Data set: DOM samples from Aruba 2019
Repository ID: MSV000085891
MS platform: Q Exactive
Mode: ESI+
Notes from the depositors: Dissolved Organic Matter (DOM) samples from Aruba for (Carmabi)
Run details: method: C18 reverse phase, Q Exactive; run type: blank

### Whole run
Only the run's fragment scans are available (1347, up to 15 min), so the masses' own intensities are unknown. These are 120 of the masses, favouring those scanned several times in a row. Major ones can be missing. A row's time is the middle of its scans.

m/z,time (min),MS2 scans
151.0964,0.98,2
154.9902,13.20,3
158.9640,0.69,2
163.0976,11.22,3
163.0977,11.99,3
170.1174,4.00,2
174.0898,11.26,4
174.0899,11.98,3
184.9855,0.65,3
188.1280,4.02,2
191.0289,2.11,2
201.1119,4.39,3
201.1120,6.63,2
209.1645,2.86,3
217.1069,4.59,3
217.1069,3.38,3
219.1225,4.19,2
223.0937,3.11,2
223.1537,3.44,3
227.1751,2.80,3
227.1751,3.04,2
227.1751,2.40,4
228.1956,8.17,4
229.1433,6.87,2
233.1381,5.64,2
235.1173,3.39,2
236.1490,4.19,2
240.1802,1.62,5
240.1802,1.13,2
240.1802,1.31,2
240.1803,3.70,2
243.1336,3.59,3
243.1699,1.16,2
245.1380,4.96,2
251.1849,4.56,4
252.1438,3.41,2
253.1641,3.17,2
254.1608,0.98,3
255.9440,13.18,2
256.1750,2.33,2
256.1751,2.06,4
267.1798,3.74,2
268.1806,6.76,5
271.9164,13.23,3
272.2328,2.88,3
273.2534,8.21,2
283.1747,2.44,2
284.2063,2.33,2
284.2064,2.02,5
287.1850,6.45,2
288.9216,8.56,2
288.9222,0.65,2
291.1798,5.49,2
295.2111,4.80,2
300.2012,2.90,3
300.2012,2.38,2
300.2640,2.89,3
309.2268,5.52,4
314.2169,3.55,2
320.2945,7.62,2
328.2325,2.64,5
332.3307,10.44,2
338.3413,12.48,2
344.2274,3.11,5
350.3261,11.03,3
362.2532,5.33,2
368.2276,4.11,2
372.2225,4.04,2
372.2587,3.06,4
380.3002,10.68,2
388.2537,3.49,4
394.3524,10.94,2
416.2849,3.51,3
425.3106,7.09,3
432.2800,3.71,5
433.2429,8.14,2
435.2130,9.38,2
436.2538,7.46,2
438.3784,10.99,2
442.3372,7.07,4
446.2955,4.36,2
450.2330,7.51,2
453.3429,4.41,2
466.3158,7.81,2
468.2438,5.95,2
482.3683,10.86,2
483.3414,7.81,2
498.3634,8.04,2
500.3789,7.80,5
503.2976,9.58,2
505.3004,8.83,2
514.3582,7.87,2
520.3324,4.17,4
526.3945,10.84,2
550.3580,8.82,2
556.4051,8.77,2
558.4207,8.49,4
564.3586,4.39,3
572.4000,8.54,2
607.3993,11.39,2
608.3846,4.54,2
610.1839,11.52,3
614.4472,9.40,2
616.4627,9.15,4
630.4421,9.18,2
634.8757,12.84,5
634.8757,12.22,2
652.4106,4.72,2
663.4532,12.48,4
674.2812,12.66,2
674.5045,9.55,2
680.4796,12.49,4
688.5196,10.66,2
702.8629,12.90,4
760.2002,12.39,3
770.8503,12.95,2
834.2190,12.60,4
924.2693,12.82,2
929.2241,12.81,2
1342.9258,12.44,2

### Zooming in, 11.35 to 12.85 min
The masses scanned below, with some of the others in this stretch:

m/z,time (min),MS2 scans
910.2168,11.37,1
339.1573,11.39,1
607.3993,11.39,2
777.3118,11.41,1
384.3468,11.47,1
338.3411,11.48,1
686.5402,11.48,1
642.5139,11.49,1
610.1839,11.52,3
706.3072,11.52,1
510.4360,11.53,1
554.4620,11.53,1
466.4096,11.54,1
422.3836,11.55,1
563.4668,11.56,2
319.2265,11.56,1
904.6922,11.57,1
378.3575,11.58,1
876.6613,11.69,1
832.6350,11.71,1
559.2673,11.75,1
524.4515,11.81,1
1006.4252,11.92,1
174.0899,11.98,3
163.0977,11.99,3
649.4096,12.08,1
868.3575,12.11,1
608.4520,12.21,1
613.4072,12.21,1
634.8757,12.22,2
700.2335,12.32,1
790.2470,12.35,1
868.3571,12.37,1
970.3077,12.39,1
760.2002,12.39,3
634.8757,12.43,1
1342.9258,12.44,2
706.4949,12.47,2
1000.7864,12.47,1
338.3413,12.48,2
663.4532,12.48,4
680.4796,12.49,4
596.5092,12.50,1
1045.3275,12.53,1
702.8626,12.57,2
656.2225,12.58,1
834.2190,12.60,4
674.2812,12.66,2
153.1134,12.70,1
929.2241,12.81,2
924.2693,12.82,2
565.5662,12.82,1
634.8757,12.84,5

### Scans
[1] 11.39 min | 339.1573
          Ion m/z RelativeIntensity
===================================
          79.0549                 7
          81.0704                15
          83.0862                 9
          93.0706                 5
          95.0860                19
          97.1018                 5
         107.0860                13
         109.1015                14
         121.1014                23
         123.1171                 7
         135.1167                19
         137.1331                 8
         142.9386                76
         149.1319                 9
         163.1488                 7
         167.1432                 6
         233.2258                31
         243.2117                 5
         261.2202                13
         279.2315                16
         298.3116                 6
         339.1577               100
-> Low-mass fragments fit 135.1167 C10H15+, 121.1014 C9H13+, 109.1015 C8H13+, 95.0860 C7H11+, 81.0704 C6H9+.

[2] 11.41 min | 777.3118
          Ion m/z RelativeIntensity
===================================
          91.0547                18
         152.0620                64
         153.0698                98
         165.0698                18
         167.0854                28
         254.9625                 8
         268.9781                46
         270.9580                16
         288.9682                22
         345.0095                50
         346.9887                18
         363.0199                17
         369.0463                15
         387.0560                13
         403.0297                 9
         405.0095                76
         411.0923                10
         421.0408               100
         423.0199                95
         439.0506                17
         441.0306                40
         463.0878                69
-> Low-mass fragments fit 91.0547 C7H7+.

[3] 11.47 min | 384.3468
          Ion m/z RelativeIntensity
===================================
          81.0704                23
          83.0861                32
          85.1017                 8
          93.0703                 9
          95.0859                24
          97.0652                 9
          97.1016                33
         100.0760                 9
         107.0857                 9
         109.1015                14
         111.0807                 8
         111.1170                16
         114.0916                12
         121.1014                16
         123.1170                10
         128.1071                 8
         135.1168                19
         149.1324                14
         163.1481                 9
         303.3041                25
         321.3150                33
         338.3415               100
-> Likely formula C23H45NO3 ([M+H]+, ion C23H46NO3+). Confidence 0.98.
Candidates for C23H45NO3 [M+H]+, with the chance of each: 23-amino-23-oxotricosanoic acid, NC(=O)CCCCCCCCCCCCCCCCCCCCCC(=O)O 0.14 | other 0.86

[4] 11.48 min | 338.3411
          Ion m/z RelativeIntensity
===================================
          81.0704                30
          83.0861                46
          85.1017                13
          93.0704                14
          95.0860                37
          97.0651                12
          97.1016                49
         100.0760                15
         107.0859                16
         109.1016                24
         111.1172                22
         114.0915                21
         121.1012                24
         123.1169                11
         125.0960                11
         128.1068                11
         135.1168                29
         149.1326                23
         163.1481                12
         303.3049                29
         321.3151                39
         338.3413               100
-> Ion formula C22H44NO+; adduct and structure open. Confidence 1.00. Class: Fatty Acyls.

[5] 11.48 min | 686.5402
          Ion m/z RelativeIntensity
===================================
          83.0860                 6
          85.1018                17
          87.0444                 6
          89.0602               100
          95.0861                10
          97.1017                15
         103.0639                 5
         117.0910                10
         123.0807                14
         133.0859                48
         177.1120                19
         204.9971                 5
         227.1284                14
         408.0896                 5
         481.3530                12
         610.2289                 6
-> Tentative composition C35H76NO11+. The call may need more than this one scan. Confidence 0.58.

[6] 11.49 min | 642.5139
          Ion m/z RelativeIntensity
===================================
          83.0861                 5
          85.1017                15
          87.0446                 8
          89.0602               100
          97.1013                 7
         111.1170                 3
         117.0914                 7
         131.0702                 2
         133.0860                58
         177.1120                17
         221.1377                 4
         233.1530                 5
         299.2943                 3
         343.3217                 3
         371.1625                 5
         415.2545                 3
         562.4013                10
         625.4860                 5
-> Tentatively CCCCCCCCCCCCCCCOCCOCCOCCOCCOCCOCCOCCOCCOCCO or a related isomer (C33H68O10, [M+NH4]+). Confidence 0.51. Class: Organooxygen compounds.

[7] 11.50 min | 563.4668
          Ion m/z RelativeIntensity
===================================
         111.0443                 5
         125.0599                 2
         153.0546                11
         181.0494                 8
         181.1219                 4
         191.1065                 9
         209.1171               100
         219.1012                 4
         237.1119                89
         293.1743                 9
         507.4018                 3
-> Likely formula C35H62O5 ([M+H]+, ion C35H63O5+). Confidence 0.97.

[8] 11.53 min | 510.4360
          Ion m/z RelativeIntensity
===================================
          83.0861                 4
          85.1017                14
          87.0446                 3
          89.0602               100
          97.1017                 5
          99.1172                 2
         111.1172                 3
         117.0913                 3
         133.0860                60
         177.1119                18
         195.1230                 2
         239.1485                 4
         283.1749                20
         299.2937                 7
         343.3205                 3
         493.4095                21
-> Neutral losses: NH3 to 493.4095. Tentatively CCCCCCCCCCCCCCCOCCOCCOCCOCCOCCOCCO or a related isomer (C27H56O7, [M+NH4]+). Confidence 0.51. Class: Organooxygen compounds.

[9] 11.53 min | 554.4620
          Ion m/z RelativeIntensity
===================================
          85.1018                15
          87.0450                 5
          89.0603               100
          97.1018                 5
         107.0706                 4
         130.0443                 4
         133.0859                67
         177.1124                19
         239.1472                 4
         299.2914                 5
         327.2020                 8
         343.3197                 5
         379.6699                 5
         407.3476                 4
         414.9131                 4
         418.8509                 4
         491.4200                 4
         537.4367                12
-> Likely formula C29H60O8 ([M+NH4]+, ion C29H64NO8+). Confidence 0.97. Class: Organooxygen compounds.
Candidates for C29H60O8 [M+NH4]+, with the chance of each: CCCCCCCCCCCCCCCOCCOCCOCCOCCOCCOCCOCCO 0.48 | other 0.52

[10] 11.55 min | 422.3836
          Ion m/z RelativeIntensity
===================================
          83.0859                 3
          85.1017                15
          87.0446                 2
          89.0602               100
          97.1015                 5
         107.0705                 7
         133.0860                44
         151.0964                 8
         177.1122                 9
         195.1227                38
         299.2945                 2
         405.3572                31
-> Neutral losses: NH3 to 405.3572. Tentatively 2-[2-[2-(2-pentadecoxyethoxy)ethoxy]ethoxy]ethanol, CCCCCCCCCCCCCCCOCCOCCOCCOCCO or a related isomer (C23H48O5, [M+NH4]+). Confidence 0.52. Class: Organooxygen compounds.

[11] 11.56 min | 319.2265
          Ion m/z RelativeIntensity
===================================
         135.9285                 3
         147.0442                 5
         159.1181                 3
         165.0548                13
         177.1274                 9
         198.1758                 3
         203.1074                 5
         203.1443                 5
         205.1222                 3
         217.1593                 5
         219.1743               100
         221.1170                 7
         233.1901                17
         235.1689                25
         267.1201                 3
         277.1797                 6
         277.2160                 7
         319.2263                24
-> Ion formula C20H31O3+; adduct and structure open. Confidence 0.98.

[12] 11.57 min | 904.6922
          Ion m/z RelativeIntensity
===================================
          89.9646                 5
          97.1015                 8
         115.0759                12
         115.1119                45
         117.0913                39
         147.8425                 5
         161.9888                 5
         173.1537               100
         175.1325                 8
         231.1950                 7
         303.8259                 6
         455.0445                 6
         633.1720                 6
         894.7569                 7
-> Tentative composition C46H98NO15+. Confidence 0.66.
Candidates for C46H94O15 [M+NH4]+, with the chance of each: CCCCOCC(C)OCC(C)OCC(C)OCC(C)OCC(C)OCC(C)OCC(C)OCC(C)OCC(C)OCC(C)OCC(C)OCC(C)OCC(C)OCC(C)O 0.43 | CCCCOC(C)COC(C)COC(C)COC(C)COC(C)COC(C)COC(C)COC(C)COC(C)COC(C)COC(C)COC(C)COC(C)COC(C)CO 0.09 | other 0.48

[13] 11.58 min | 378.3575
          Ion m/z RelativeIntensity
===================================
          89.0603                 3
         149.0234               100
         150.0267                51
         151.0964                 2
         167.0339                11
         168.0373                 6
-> Ion formula C21H48NO4+; adduct and structure open. This scan alone may not settle the call.

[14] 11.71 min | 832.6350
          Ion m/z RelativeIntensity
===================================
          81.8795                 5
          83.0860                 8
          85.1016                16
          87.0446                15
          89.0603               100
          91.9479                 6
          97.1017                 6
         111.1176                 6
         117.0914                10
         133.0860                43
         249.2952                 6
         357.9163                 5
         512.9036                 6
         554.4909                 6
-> Tentatively CCCCCCCCCCCCCCCCOCCOCCOCCOCCOCCOCCOCCOCCOCCOCCOCCOCCOCCO or a related isomer (C42H86O14, [M+NH4]+). Confidence 0.51. Class: Organooxygen compounds.

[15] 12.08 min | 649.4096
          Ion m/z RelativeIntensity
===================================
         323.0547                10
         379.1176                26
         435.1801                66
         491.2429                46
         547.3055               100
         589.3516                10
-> Candidate ion formulas, none certain: C40H57O7+ 0.86. Top candidate: [M+H]+ of C40H56O7.

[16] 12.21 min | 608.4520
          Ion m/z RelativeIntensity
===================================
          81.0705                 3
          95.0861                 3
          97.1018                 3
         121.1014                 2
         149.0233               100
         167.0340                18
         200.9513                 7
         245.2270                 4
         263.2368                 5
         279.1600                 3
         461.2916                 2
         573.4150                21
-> Neutral losses: H2O + NH3 to 573.4150. Tentative composition C35H62NO7+. Another ion of the same compound would help confirm this. Confidence 0.70.

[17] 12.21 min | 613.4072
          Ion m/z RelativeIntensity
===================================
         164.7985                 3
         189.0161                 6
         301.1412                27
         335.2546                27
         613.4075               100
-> Tentative composition C35H58NaO7+. Confidence 0.71.

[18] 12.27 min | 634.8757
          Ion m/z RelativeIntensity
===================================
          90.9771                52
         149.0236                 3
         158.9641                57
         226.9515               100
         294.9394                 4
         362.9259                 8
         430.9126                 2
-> Reads as salt cluster ion. Confidence 0.80.

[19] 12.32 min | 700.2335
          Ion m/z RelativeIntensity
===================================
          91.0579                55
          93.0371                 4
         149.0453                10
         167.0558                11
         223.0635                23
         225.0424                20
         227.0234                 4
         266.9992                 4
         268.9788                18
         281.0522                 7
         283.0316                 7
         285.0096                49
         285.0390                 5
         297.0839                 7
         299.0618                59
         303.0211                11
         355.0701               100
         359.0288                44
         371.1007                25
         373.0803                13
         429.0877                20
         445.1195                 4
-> Reads as siloxane background ion. Confidence 0.95.

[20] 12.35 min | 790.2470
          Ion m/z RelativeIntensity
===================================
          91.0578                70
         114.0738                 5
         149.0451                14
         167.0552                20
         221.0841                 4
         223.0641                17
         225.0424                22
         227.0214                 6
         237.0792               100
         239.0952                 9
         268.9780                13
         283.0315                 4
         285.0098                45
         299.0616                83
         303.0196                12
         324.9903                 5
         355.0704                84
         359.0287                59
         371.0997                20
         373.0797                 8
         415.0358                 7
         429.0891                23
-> Reads as siloxane background ion. Confidence 0.95.

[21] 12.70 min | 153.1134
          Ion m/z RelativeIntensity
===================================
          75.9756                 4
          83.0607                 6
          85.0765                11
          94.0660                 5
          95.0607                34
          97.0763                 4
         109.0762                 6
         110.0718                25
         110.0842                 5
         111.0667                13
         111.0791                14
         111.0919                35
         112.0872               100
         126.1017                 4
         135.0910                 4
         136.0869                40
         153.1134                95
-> Ion formula C7H13N4+; adduct and structure open. Confidence 1.00.

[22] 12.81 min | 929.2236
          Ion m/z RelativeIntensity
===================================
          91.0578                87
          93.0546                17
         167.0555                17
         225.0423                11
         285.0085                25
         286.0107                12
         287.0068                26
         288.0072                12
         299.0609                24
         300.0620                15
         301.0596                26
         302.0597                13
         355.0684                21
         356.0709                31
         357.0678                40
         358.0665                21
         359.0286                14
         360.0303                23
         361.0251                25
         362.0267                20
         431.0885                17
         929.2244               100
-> Low-mass fragments fit 93.0546 C3H9O3+.

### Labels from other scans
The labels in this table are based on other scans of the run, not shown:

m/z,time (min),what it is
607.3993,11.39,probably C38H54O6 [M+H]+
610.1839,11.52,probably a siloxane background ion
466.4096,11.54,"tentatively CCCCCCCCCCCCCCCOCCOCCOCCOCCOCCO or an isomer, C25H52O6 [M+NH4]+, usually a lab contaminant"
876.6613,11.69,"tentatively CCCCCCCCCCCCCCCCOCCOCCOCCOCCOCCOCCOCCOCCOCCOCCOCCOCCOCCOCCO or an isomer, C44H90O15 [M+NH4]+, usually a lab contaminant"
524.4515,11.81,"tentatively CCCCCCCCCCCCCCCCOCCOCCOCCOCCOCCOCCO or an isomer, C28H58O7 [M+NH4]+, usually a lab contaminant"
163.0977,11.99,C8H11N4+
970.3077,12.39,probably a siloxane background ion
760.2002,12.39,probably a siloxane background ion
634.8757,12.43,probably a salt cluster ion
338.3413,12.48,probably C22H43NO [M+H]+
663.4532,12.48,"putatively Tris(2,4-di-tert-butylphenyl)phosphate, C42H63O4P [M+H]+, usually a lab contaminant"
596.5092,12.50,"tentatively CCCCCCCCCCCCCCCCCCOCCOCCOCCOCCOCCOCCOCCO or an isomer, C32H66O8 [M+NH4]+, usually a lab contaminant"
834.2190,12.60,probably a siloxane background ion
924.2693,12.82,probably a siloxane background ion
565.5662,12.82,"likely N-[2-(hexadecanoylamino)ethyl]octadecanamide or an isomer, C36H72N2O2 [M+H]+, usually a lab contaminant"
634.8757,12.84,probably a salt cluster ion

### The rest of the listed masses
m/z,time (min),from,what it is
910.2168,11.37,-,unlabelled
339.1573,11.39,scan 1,unlabelled
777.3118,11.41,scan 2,unlabelled
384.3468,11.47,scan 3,probably C23H45NO3 [M+H]+
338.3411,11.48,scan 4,C22H44NO+
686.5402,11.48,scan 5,tentatively C35H76NO11+
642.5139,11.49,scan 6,"tentatively CCCCCCCCCCCCCCCOCCOCCOCCOCCOCCOCCOCCOCCOCCO or an isomer, C33H68O10 [M+NH4]+, usually a lab contaminant"
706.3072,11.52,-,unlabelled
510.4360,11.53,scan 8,"tentatively CCCCCCCCCCCCCCCOCCOCCOCCOCCOCCOCCO or an isomer, C27H56O7 [M+NH4]+, usually a lab contaminant"
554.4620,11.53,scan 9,"probably C29H60O8 [M+NH4]+, in a PEG-type series, so probably a contaminant"
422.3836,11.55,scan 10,"tentatively 2-[2-[2-(2-pentadecoxyethoxy)ethoxy]ethoxy]ethanol or an isomer, C23H48O5 [M+NH4]+, usually a lab contaminant"
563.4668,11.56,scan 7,probably C35H62O5 [M+H]+
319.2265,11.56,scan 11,C20H31O3+
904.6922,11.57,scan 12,tentatively C46H98NO15+
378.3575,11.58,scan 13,"probably C21H48NO4+, in a PEG-type series, so probably a contaminant"
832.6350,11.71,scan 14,"tentatively CCCCCCCCCCCCCCCCOCCOCCOCCOCCOCCOCCOCCOCCOCCOCCOCCOCCOCCO or an isomer, C42H86O14 [M+NH4]+, usually a lab contaminant"
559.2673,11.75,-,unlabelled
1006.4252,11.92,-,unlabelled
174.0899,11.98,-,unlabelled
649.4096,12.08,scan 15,unlabelled
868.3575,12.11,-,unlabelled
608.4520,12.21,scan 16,tentatively C35H62NO7+
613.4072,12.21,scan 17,tentatively C35H58NaO7+
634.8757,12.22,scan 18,probably a salt cluster ion
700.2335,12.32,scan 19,probably a siloxane background ion
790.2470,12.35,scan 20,probably a siloxane background ion
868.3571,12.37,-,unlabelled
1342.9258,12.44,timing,"probably [2M+NH4]+ of the molecule that gives 663.4532 (putatively Tris(2,4-di-tert-butylphenyl)phosphate), usually a lab contaminant"
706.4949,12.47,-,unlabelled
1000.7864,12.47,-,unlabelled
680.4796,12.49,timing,"probably [M+NH4]+ of the molecule that gives 663.4532 (putatively Tris(2,4-di-tert-butylphenyl)phosphate), usually a lab contaminant"
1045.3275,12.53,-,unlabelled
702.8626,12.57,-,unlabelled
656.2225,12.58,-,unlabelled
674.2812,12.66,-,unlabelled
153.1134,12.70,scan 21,C7H13N4+
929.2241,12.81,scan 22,unlabelled

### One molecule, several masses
- At 12.48 min, 3 masses probably come from one molecule, putatively Tris(2,4-di-tert-butylphenyl)phosphate (C42H63O4P), usually a lab contaminant: 663.4532 [M+H]+, 680.4796 [M+NH4]+ and 1342.9258 [2M+NH4]+.